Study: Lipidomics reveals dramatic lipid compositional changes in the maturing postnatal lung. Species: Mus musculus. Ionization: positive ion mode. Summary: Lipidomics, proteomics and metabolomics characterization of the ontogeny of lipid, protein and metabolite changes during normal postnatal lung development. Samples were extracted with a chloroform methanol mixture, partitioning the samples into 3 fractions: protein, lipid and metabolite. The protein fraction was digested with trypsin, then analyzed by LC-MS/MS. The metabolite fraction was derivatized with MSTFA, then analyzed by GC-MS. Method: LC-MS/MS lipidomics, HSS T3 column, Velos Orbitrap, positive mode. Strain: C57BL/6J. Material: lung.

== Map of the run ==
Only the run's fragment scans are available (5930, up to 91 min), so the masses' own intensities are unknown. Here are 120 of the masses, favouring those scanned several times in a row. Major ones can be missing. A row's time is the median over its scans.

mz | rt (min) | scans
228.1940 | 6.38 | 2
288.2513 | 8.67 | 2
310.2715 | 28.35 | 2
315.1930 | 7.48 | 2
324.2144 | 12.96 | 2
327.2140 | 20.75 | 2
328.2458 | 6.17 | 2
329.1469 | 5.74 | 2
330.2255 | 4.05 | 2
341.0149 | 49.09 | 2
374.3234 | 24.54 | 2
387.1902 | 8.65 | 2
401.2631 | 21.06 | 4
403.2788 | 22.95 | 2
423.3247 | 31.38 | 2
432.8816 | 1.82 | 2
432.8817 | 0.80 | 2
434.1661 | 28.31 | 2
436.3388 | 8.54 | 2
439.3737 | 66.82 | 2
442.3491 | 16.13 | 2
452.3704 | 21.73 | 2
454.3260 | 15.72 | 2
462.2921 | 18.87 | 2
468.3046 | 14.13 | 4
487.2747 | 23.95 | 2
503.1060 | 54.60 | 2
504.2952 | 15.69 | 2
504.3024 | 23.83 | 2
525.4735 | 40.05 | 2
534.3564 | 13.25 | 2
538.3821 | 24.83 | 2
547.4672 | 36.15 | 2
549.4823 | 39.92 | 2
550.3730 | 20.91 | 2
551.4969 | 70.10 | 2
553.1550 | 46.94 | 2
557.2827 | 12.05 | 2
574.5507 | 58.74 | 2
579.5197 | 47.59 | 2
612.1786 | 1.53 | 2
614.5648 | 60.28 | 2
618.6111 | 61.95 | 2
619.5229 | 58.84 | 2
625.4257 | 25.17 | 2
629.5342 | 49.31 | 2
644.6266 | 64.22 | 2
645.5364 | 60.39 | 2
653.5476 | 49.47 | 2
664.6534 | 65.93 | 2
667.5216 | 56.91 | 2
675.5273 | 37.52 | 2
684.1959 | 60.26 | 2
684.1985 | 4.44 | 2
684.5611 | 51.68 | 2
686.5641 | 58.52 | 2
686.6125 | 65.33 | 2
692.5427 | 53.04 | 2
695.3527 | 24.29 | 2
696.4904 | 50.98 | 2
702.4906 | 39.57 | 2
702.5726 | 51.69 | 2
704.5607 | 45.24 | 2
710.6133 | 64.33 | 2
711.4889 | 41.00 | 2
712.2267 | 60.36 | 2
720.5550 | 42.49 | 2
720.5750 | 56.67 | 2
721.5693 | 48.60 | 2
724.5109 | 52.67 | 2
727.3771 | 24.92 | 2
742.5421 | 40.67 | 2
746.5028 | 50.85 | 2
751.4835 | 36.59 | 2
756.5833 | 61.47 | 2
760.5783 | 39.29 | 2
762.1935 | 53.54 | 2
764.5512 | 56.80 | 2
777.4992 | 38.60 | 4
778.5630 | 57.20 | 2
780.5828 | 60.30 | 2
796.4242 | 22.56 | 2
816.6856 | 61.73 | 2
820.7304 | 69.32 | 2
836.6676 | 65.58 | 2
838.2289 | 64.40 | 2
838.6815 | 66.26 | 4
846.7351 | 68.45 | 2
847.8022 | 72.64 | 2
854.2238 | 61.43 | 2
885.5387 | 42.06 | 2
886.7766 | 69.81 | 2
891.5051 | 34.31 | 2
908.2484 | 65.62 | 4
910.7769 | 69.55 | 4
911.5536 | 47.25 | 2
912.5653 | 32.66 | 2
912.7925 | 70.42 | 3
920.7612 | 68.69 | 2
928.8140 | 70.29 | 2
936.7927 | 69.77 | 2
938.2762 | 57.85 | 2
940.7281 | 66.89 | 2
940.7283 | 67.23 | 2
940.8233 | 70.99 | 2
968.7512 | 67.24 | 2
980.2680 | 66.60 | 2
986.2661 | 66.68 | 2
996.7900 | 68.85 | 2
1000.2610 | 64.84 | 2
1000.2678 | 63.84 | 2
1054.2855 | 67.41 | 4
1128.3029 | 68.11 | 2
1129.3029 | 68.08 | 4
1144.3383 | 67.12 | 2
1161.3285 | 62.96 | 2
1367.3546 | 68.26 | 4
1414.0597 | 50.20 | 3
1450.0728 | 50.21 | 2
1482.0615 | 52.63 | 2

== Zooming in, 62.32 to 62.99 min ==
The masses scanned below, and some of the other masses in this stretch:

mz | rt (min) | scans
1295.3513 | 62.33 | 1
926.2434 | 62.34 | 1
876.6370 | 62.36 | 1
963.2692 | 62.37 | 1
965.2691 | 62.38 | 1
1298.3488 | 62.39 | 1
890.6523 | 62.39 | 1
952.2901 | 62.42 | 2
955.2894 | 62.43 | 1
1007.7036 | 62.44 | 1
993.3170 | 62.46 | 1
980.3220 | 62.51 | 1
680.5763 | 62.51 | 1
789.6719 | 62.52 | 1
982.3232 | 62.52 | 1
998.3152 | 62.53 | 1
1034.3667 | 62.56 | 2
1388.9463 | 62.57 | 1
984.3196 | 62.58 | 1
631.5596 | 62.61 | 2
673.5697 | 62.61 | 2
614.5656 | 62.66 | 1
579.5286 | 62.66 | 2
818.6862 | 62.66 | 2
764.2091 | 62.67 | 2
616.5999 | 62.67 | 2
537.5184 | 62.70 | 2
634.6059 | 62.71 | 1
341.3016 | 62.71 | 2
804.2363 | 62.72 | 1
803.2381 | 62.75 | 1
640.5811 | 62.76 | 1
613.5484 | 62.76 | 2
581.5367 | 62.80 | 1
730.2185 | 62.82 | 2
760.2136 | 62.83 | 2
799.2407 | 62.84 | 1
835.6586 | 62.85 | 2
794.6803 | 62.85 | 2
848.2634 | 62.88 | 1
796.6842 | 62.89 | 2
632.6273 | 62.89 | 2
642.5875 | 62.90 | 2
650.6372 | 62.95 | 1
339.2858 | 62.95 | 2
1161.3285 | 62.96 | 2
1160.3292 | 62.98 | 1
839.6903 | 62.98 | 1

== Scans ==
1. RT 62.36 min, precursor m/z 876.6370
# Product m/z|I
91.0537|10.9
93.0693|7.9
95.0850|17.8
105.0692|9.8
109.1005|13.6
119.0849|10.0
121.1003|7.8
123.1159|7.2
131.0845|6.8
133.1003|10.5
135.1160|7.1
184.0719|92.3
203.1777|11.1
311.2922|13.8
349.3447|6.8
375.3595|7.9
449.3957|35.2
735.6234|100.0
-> The ion is C51H91NO8P+.

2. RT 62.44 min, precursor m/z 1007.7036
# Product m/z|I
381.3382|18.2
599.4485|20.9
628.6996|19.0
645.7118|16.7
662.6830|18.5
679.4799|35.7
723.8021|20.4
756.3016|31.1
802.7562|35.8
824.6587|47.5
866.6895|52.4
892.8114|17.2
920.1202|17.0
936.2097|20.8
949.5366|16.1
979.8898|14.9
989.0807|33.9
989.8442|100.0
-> Losses from the precursor: C2H8NO4P to 866.6895.

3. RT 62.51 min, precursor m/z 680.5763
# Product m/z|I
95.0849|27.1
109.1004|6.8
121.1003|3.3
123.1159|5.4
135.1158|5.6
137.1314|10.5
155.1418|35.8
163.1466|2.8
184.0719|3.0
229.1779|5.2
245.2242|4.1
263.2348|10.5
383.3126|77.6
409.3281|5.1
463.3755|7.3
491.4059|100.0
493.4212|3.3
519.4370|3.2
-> triacylglycerol; TG 38:2; C41H74O6; [M+NH4]+. Sum composition; the individual chains are not resolved.

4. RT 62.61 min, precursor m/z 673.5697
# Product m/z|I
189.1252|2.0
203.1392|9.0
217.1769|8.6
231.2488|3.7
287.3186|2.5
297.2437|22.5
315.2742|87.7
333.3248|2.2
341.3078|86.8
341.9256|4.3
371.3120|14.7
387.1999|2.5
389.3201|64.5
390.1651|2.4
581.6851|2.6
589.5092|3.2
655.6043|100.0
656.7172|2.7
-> The ion is C43H77O5+. A better scan would help confirm this. Some main peaks are unassigned, so the spectrum may be mixed.

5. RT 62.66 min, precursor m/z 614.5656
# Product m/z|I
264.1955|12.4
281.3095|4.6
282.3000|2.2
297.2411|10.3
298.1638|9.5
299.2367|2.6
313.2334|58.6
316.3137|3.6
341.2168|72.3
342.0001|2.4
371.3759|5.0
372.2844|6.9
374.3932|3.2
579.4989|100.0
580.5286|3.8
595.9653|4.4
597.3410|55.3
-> Ion formula probably C37H76NO5+. A better scan would help confirm this. Some main peaks are unassigned, so the spectrum may be mixed.

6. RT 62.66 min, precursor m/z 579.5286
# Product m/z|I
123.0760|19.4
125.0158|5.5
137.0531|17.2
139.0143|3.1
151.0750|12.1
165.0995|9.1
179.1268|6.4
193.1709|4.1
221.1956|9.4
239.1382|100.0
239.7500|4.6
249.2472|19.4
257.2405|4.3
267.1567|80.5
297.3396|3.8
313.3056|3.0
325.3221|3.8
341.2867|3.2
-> The ion is C37H71O4+. A better scan would help confirm this.

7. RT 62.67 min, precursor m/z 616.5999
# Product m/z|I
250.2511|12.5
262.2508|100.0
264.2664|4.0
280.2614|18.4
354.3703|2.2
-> Tentatively the lipid Cer 41:2;O2 (C41H79NO3, [M+H-H2O]+).

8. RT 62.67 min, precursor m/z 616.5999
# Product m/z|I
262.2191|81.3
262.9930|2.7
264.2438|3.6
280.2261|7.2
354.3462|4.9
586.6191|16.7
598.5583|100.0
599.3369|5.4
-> The ion is C41H78NO2+. A better scan would help confirm this. Some main peaks are unassigned, so the spectrum may be mixed.

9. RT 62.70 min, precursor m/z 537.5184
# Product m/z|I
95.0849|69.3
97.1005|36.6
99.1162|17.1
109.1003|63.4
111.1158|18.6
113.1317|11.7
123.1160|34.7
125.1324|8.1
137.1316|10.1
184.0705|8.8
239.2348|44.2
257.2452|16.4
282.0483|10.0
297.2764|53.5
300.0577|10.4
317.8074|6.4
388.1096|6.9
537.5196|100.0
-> Ranked ion formulas (unconfirmed): C35H69O3+, score 0.88. The first would be C35H68O3 as [M+H]+. Low-mass fragments fit 123.1160 C9H15+, 111.1158 C8H15+, 109.1003 C8H13+, 97.1005 C7H13+, 95.0849 C7H11+.

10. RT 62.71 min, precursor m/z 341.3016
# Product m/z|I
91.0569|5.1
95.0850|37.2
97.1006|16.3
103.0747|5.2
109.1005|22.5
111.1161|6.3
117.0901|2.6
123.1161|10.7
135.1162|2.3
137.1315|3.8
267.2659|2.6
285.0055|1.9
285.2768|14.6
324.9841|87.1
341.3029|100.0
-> The ion is C21H41O3+.

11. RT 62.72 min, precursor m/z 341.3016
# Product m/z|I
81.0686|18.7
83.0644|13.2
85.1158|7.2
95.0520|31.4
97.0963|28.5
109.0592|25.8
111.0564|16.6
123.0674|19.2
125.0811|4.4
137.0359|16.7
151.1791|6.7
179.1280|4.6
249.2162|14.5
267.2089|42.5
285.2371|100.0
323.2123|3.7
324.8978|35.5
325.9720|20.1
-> The ion is C21H41O3+. A better scan would help confirm this. Some main peaks are unassigned, so the spectrum may be mixed.

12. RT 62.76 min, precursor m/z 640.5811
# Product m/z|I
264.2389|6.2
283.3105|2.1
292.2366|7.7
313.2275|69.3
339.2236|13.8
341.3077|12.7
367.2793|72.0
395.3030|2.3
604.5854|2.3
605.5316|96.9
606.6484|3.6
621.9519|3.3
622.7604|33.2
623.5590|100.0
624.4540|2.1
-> Ion formula probably C39H78NO5+.

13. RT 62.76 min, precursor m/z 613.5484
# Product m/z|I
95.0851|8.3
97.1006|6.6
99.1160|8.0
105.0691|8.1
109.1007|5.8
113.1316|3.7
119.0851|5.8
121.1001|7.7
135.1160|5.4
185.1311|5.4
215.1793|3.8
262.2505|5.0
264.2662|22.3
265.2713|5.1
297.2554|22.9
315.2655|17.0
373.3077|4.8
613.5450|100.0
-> Low-mass fragments fit 121.1001 C9H13+, 105.0691 C8H9+, 99.1160 C7H15+, 97.1006 C7H13+, 95.0851 C7H11+.

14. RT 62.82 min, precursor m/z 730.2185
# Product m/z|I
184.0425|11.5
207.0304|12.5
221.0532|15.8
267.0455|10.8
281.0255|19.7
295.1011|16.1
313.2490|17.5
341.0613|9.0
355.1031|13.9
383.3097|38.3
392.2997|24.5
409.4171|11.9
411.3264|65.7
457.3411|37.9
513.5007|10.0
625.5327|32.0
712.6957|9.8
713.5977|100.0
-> Reads as siloxane background ion. A better scan would help confirm this.

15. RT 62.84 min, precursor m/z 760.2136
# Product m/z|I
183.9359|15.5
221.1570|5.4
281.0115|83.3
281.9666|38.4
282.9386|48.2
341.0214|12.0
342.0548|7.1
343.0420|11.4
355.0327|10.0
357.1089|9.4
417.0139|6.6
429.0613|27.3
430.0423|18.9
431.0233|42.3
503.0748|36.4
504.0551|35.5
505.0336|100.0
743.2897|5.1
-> Reads as siloxane background ion. A better scan would help confirm this.

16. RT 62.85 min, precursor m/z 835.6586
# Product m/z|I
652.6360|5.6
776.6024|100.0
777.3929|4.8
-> Probably SM 42:2;O2, C47H93N2O6P, as [M+Na]+. A better scan would help confirm this.

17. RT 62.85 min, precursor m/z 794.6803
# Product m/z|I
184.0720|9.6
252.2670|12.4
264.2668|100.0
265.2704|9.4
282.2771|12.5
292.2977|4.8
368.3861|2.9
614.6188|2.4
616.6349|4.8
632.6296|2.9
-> Likely formula C48H93NO8 ([M+H-H2O]+, ion C48H92NO7+).

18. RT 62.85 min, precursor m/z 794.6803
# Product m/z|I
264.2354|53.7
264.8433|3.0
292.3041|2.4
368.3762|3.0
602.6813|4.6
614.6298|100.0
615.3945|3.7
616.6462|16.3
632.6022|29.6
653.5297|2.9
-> Likely formula C48H93NO8 ([M+H-H2O]+, ion C48H92NO7+). Class: Sphingolipids. A better scan would help confirm this.

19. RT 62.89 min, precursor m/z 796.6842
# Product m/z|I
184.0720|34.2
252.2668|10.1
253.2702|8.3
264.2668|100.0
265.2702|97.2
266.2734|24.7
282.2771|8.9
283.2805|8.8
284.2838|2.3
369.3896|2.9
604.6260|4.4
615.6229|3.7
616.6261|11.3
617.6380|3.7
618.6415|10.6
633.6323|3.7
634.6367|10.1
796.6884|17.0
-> Losses from the precursor: C6H10O5 to 634.6367, C6H12O6 to 616.6261.

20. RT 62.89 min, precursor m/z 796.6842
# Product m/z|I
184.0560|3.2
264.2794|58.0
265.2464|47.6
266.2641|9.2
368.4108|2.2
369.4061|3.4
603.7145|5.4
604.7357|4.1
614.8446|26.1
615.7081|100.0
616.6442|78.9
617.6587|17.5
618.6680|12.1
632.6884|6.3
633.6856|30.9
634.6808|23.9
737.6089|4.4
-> Ion formula probably C48H92NO7+. The selected precursor is its M+2 isotope peak.

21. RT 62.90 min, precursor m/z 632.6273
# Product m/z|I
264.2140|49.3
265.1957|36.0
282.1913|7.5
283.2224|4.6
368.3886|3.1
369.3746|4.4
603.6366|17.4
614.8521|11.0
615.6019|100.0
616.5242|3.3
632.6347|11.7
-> The ion is C42H82NO2+. A better scan would help confirm this.

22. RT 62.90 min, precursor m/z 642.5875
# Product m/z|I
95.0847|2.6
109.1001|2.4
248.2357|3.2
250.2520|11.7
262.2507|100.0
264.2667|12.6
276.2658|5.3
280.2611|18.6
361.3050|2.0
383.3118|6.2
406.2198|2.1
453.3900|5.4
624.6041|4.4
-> Ranked ion formulas (unconfirmed): C41H76N3O2+, score 0.36.

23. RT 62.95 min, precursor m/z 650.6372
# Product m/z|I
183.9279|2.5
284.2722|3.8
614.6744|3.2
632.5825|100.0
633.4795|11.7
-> The ion is C42H84NO3+. A better scan would help confirm this. Some main peaks are unassigned, so the spectrum may be mixed.

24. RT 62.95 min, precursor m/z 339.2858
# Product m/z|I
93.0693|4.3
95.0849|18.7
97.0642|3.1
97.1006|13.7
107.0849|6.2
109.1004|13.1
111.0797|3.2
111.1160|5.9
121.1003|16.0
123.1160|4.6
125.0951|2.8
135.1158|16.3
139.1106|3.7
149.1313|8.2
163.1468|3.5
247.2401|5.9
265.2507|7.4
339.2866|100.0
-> Likely formula C21H40O4 ([M+H-H2O]+, ion C21H39O3+).

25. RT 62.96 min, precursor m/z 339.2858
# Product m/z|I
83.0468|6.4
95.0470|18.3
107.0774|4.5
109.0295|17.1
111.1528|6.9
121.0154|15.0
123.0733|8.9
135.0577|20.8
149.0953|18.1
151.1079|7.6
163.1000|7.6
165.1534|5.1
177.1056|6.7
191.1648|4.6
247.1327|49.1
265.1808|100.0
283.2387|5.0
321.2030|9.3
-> The ion is C21H39O3+. A better scan would help confirm this. Some main peaks are unassigned, so the spectrum may be mixed.

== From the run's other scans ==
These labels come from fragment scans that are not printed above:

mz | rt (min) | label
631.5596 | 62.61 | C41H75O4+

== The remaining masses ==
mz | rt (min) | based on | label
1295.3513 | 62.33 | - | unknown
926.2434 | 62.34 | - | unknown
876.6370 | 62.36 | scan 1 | C51H91NO8P+
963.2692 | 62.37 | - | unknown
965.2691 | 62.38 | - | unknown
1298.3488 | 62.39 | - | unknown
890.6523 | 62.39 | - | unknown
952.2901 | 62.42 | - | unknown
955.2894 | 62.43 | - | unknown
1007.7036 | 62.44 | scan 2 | unknown
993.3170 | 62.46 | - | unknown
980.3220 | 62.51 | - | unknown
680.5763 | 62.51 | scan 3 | TG 38:2, C41H74O6 [M+NH4]+
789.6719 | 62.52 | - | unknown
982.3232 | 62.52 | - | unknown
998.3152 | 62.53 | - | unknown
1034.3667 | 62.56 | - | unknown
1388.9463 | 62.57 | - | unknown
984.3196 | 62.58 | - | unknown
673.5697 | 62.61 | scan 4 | probably C43H77O5+ (the spectrum may be mixed)
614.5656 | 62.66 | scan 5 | tentatively C37H76NO5+ (the spectrum may be mixed)
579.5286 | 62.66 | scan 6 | probably C37H71O4+
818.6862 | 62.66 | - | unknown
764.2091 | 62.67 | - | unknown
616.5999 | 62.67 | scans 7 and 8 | tentatively Cer 41:2;O2, C41H79NO3 [M+H-H2O]+
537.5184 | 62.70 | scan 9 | unknown
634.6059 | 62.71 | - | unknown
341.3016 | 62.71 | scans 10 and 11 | C21H41O3+
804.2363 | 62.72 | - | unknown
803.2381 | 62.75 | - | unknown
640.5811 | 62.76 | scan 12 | tentatively C39H78NO5+
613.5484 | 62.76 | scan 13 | unknown
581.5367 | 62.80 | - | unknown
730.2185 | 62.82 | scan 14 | probably a siloxane background ion
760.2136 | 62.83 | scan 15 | probably a siloxane background ion
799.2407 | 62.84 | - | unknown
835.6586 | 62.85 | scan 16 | likely SM 42:2;O2, C47H93N2O6P [M+Na]+
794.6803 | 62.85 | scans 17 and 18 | probably C48H93NO8 [M+H-H2O]+
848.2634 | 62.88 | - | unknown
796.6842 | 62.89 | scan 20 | perhaps an isotope peak of C48H92NO7+
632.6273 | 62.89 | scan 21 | probably C42H82NO2+
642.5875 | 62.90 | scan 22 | unknown
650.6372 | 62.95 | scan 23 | probably C42H84NO3+ (the spectrum may be mixed)
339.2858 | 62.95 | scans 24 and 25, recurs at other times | probably C21H40O4 [M+H-H2O]+ (perhaps background, or a peak's tail)
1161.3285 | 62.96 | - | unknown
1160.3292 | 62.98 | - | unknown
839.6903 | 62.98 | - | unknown